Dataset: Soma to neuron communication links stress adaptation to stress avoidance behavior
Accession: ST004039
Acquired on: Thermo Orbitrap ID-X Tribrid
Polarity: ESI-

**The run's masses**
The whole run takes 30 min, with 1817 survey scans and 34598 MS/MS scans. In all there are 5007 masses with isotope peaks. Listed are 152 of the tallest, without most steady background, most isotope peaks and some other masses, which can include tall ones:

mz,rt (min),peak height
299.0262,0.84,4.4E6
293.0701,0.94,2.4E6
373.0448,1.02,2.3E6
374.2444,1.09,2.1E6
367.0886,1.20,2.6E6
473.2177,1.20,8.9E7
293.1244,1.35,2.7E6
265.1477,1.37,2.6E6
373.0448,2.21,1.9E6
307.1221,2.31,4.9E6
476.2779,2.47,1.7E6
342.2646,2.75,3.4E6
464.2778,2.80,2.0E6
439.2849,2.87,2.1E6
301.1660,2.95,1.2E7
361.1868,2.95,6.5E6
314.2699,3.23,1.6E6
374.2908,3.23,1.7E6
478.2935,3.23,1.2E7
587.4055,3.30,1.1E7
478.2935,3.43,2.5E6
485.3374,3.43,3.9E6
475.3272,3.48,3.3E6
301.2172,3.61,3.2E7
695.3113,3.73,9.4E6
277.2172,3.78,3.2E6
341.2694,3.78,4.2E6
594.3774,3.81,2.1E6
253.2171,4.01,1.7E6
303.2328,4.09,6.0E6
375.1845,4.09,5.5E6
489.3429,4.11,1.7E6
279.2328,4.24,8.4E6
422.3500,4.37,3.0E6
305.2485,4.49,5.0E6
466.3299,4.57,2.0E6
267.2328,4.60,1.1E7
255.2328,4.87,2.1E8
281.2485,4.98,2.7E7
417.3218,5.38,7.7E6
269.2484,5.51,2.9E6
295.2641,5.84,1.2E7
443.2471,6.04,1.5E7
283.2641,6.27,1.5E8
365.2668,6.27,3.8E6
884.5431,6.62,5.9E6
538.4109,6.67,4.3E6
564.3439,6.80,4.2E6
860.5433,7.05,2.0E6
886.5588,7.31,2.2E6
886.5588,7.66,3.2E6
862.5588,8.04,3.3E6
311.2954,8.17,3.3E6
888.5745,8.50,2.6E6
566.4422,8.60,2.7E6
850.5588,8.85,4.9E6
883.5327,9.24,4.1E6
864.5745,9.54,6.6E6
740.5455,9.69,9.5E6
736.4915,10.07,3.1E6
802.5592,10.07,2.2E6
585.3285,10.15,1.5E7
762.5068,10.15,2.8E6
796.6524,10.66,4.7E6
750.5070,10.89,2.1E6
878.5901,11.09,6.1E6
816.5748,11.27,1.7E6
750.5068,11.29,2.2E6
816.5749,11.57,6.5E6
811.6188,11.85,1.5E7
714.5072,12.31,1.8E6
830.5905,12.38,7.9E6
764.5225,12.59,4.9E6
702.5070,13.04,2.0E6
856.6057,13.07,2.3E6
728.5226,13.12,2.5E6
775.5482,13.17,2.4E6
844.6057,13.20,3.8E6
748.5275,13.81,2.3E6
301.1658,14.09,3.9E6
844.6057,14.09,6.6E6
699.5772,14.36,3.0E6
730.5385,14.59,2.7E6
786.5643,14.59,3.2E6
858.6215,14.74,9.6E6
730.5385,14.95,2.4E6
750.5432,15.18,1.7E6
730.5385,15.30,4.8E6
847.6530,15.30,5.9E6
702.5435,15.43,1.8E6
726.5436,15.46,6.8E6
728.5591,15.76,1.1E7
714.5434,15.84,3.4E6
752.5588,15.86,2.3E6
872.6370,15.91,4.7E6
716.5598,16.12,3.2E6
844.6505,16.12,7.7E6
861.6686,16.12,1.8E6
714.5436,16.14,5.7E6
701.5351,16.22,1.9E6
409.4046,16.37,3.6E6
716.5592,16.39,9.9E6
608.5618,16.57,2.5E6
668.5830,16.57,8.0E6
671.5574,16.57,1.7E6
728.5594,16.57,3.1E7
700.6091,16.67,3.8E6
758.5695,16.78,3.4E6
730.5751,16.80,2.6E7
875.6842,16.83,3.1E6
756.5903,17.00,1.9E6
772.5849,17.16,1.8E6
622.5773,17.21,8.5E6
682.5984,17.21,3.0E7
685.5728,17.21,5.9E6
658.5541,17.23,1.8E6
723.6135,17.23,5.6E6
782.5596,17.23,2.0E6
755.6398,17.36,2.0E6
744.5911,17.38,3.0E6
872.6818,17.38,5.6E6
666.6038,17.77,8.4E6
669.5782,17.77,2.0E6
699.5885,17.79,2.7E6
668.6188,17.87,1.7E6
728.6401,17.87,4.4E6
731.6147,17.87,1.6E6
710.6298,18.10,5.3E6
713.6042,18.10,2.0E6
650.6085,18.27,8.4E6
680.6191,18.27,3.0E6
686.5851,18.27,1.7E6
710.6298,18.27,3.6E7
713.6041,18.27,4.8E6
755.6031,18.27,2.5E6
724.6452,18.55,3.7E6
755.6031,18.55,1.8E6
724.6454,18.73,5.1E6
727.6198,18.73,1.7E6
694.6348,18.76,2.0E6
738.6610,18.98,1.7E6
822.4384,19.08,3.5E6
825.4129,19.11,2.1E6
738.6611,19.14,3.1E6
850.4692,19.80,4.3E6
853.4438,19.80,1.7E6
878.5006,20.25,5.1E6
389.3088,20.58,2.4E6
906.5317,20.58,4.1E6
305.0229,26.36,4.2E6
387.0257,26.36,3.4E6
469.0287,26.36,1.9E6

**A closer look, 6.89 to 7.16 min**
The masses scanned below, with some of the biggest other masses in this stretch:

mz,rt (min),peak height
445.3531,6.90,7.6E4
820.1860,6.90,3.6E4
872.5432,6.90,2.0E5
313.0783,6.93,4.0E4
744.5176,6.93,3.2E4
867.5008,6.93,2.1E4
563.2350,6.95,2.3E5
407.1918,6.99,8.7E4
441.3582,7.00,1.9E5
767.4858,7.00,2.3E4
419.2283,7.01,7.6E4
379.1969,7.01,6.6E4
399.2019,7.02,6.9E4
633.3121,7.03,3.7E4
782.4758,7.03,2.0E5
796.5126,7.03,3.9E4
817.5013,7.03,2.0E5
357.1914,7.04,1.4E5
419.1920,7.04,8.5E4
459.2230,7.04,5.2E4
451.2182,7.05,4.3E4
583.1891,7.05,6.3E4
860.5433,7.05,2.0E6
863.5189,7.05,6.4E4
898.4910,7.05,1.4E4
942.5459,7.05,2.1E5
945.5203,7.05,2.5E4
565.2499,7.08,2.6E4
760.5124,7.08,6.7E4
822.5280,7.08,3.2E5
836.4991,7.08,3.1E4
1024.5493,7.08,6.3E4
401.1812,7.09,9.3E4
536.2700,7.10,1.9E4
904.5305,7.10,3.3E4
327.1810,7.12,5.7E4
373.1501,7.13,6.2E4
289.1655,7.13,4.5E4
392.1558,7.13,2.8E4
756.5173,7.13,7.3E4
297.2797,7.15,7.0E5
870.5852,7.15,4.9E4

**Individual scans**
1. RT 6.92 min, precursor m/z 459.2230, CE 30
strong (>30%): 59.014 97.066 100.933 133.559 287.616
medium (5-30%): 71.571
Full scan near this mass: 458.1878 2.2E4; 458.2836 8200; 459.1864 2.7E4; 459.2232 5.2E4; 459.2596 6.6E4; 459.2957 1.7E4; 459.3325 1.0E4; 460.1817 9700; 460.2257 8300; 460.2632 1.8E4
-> Tentative composition C22H35O10-. This ion alone may not settle the call. (p = 0.86) The spectrum may be mixed.
Peak formulas, by exact mass:
97.066 C6H9O-
59.014 C2H3O2-

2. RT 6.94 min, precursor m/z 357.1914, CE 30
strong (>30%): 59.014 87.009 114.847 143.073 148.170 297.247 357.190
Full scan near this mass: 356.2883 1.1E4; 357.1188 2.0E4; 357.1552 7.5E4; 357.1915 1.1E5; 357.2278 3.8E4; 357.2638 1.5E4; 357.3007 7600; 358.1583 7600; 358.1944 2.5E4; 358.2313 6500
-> The ion is C18H29O7-. A better scan would help confirm this. (p = 0.97) The spectrum may be mixed.
Peak formulas, by exact mass:
357.190 precursor
87.009 C3H3O3-
59.014 C2H3O2-

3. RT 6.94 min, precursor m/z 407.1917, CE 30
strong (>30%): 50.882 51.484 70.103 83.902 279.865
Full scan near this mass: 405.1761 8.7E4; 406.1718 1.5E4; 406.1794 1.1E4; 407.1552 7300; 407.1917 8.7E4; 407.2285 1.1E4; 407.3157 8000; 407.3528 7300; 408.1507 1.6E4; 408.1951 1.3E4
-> Tentative composition C18H31O10-. A better scan would help confirm this. Some main peaks are unassigned, so the spectrum may be mixed.

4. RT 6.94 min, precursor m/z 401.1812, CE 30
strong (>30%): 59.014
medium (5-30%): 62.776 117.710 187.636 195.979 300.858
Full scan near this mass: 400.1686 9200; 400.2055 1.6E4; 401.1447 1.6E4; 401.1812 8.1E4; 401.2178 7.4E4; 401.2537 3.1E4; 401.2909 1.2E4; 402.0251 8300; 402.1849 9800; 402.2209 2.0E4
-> The ion is C19H29O9-. A better scan would help confirm this. (p = 0.94) The spectrum may be mixed.
Peak formulas, by exact mass:
59.014 C2H3O2-

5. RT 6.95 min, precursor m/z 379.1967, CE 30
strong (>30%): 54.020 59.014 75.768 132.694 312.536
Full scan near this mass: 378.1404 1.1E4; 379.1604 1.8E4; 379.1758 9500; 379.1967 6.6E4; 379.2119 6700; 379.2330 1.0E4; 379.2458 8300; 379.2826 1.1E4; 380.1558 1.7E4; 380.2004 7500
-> Tentative composition C17H31O9-. A better scan would help confirm this. Some main peaks are unassigned, so the spectrum may be mixed.

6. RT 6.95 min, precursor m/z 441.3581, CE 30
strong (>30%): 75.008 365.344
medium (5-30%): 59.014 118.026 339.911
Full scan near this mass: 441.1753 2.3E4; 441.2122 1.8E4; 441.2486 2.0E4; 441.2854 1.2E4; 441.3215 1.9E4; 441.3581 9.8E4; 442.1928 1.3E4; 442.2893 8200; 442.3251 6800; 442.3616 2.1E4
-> Tentative composition C26H49O5-. A better scan would help confirm this. (p = 0.75).
Peak formulas, by exact mass:
75.008 C2H3O3-
59.014 C2H3O2-

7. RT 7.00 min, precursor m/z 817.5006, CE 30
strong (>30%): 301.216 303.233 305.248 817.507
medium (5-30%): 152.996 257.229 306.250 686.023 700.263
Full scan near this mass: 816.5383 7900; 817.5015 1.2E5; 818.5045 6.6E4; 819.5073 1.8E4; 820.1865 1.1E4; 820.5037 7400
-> Fragments are those of a phosphatidylglycerol (or its isomer BMP). Mass fits PG 40:8, C46H75O10P, as [M-H]-. Only the total of carbons and double bonds is known.
Peak formulas, by exact mass:
817.507 precursor
305.248 C20H33O2-
303.233 C20H31O2-
152.996 C3H6O5P-

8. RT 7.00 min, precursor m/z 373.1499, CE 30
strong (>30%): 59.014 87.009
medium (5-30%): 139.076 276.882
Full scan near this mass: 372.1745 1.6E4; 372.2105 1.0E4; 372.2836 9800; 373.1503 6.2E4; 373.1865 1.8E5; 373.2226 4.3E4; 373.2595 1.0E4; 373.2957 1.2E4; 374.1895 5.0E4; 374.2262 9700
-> The ion is C17H25O9-. (p = 0.91).
Peak formulas, by exact mass:
139.076 C8H11O2-
87.009 C3H3O3-
59.014 C2H3O2-

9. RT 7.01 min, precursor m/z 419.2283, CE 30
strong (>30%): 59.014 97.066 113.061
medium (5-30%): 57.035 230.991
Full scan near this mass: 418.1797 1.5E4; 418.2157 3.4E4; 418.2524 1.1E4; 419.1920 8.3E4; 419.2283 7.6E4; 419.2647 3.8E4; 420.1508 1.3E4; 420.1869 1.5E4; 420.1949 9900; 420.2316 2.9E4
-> The ion is C20H35O9-. (p = 0.94).
Peak formulas, by exact mass:
113.061 C6H9O2-
97.066 C6H9O-
59.014 C2H3O2-
57.035 C3H5O-

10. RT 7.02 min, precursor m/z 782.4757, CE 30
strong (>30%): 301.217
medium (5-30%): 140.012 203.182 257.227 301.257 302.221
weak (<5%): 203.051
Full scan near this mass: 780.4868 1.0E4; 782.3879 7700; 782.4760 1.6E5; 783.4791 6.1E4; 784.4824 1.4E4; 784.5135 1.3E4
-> The fragments point to phosphatidylethanolamine: PE 20:5_20:5, C45H70NO8P, [M-H]-. Chain lengths come from the fragments; sn-positions and double-bond positions are open.
Peak formulas, by exact mass:
301.217 C20H29O2-
257.227 C19H29-
140.012 C2H7NO4P-

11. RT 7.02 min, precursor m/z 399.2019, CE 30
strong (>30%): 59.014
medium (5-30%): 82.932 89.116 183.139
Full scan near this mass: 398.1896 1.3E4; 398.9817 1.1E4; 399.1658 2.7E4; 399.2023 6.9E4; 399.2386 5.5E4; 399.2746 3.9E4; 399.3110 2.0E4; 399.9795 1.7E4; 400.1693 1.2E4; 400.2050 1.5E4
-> The ion is C20H31O8-. (p = 0.96).
Peak formulas, by exact mass:
183.139 C11H19O2-
59.014 C2H3O2-

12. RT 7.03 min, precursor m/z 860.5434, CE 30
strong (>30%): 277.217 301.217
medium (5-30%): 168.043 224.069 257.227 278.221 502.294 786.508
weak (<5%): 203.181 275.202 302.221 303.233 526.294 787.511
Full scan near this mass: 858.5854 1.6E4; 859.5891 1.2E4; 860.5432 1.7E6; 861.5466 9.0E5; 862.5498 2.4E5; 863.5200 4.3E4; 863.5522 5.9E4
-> [M+CH3COO]- of PC 18:3_20:5, C46H76NO8P (rule-based lipid annotation). Chain lengths come from the fragments; sn-positions and double-bond positions are open.
Peak formulas, by exact mass:
786.508 C45H73NO8P- (C3H6O2 lost)
502.294 C25H45NO7P-
301.217 C20H29O2-
277.217 C18H29O2-
275.202 C18H27O2-
257.227 C19H29-
224.069 C7H15NO5P-
168.043 C4H11NO4P-

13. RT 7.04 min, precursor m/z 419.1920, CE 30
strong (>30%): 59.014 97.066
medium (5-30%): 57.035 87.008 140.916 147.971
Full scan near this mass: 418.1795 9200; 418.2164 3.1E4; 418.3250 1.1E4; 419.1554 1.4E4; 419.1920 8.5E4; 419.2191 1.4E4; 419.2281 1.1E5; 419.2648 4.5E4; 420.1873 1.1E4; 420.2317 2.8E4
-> The ion is C19H31O10-. (p = 0.97).
Peak formulas, by exact mass:
97.066 C6H9O-
87.008 C3H3O3-
59.014 C2H3O2-
57.035 C3H5O-

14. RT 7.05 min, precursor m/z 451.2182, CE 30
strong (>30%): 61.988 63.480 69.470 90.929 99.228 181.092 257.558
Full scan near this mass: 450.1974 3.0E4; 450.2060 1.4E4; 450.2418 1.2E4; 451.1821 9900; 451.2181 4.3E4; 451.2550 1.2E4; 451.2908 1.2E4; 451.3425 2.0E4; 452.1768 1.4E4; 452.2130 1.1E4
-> Tentative composition C20H35O11-. This ion alone may not settle the call. Some main peaks are unassigned, so the spectrum may be mixed. The spectrum may be mixed.

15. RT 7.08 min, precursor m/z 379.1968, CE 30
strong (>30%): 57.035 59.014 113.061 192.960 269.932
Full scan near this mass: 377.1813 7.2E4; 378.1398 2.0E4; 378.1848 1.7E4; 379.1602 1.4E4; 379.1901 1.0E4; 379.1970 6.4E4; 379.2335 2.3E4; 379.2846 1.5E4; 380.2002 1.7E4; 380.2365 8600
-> The ion is C17H31O9-. (p = 0.90).
Peak formulas, by exact mass:
113.061 C6H9O2-
59.014 C2H3O2-
57.035 C3H5O-

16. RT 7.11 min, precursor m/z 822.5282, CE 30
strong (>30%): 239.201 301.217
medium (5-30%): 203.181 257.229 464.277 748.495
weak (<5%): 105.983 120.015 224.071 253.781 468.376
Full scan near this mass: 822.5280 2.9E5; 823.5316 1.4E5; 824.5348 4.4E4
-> Lipid: PC 15:1_20:5 (C43H74NO8P, [M+CH3COO]-).
Peak formulas, by exact mass:
464.277 C22H43NO7P-
301.217 C20H29O2-
239.201 C15H27O2-
224.071 C14H10NO2-
203.181 C15H23-

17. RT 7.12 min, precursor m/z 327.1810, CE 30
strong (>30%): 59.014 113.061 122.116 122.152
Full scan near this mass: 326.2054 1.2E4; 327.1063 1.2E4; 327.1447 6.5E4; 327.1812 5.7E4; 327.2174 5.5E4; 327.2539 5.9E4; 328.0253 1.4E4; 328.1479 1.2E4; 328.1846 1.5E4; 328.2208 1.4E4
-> The ion is C17H27O6-. (p = 0.93).
Peak formulas, by exact mass:
113.061 C6H9O2-
59.014 C2H3O2-

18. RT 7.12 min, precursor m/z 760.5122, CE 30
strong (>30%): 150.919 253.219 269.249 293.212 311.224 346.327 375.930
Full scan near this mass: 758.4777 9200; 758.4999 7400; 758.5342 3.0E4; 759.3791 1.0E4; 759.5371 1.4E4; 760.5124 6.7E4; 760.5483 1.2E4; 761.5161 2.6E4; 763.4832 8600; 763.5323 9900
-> Tentative composition C40H75NO10P-. (p = 0.69).
Peak formulas, by exact mass:
311.224 C18H31O4-
293.212 C18H29O3-
269.249 C17H33O2-

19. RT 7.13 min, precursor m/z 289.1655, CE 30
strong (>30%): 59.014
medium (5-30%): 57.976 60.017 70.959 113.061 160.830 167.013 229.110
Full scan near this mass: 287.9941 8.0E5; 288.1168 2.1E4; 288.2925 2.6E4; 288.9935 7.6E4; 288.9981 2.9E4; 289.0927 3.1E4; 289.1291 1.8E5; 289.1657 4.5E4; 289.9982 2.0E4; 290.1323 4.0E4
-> Ion C14H25O6-, likely [M-H]- of C14H26O6; structure open. A better scan would help confirm this. (p = 0.89) The spectrum may be mixed.
Peak formulas, by exact mass:
113.061 C6H9O2-
59.014 C2H3O2-

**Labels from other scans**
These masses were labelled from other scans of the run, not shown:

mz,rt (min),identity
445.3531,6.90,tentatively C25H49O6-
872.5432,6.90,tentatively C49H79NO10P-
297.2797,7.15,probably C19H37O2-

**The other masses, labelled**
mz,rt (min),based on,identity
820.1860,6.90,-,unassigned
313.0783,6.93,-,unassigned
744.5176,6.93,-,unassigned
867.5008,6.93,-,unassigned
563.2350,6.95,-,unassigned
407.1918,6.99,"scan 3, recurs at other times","tentatively C18H31O10- (the spectrum may be mixed) (perhaps background, or a peak's tail)"
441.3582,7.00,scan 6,tentatively C26H49O5-
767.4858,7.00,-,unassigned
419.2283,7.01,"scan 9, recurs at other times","C20H35O9- (perhaps background, or a peak's tail)"
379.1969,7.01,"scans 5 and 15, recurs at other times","tentatively C17H31O9- (the spectrum may be mixed) (perhaps background, or a peak's tail)"
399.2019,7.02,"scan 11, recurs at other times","C20H31O8- (perhaps background, or a peak's tail)"
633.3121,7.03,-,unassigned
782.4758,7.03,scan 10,"PE 20:5_20:5, C45H70NO8P [M-H]-"
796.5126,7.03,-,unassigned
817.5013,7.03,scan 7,"PG 40:8 or its isomer BMP, C46H75O10P [M-H]-"
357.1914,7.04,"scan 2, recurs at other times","probably C18H29O7- (the spectrum may be mixed) (perhaps background, or a peak's tail)"
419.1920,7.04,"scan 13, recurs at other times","C19H31O10- (perhaps background, or a peak's tail)"
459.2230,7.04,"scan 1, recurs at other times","tentatively C22H35O10- (the spectrum may be mixed) (perhaps background, or a peak's tail)"
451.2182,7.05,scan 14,tentatively C20H35O11- (the spectrum may be mixed)
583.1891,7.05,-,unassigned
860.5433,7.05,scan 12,"PC 18:3_20:5, C46H76NO8P [M+CH3COO]-"
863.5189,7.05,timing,probably [M+NO3]- of the molecule that gives 860.5433 (PC 18:3_20:5)
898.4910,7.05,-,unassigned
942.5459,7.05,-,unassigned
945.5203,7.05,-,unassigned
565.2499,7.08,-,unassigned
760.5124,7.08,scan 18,tentatively C40H75NO10P-
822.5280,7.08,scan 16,"PC 15:1_20:5, C43H74NO8P [M+CH3COO]-"
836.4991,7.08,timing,probably [M+Cl]- of the molecule that gives 860.5433 (PC 18:3_20:5)
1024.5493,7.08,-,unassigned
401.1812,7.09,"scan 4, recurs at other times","probably C19H29O9- (the spectrum may be mixed) (perhaps background, or a peak's tail)"
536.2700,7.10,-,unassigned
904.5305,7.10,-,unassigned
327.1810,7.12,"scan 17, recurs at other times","C17H27O6- (perhaps background, or a peak's tail)"
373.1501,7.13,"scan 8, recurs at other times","C17H25O9- (perhaps background, or a peak's tail)"
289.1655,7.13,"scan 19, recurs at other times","probably C14H26O6 [M-H]- (the spectrum may be mixed) (perhaps background, or a peak's tail)"
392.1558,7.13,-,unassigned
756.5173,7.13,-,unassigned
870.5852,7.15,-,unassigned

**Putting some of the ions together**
- At 7.05 min, 3 masses probably come from one molecule, PC 18:3_20:5 (C46H76NO8P): 860.5433 [M+CH3COO]-, 836.4991 [M+Cl]- and 863.5189 [M+NO3]-.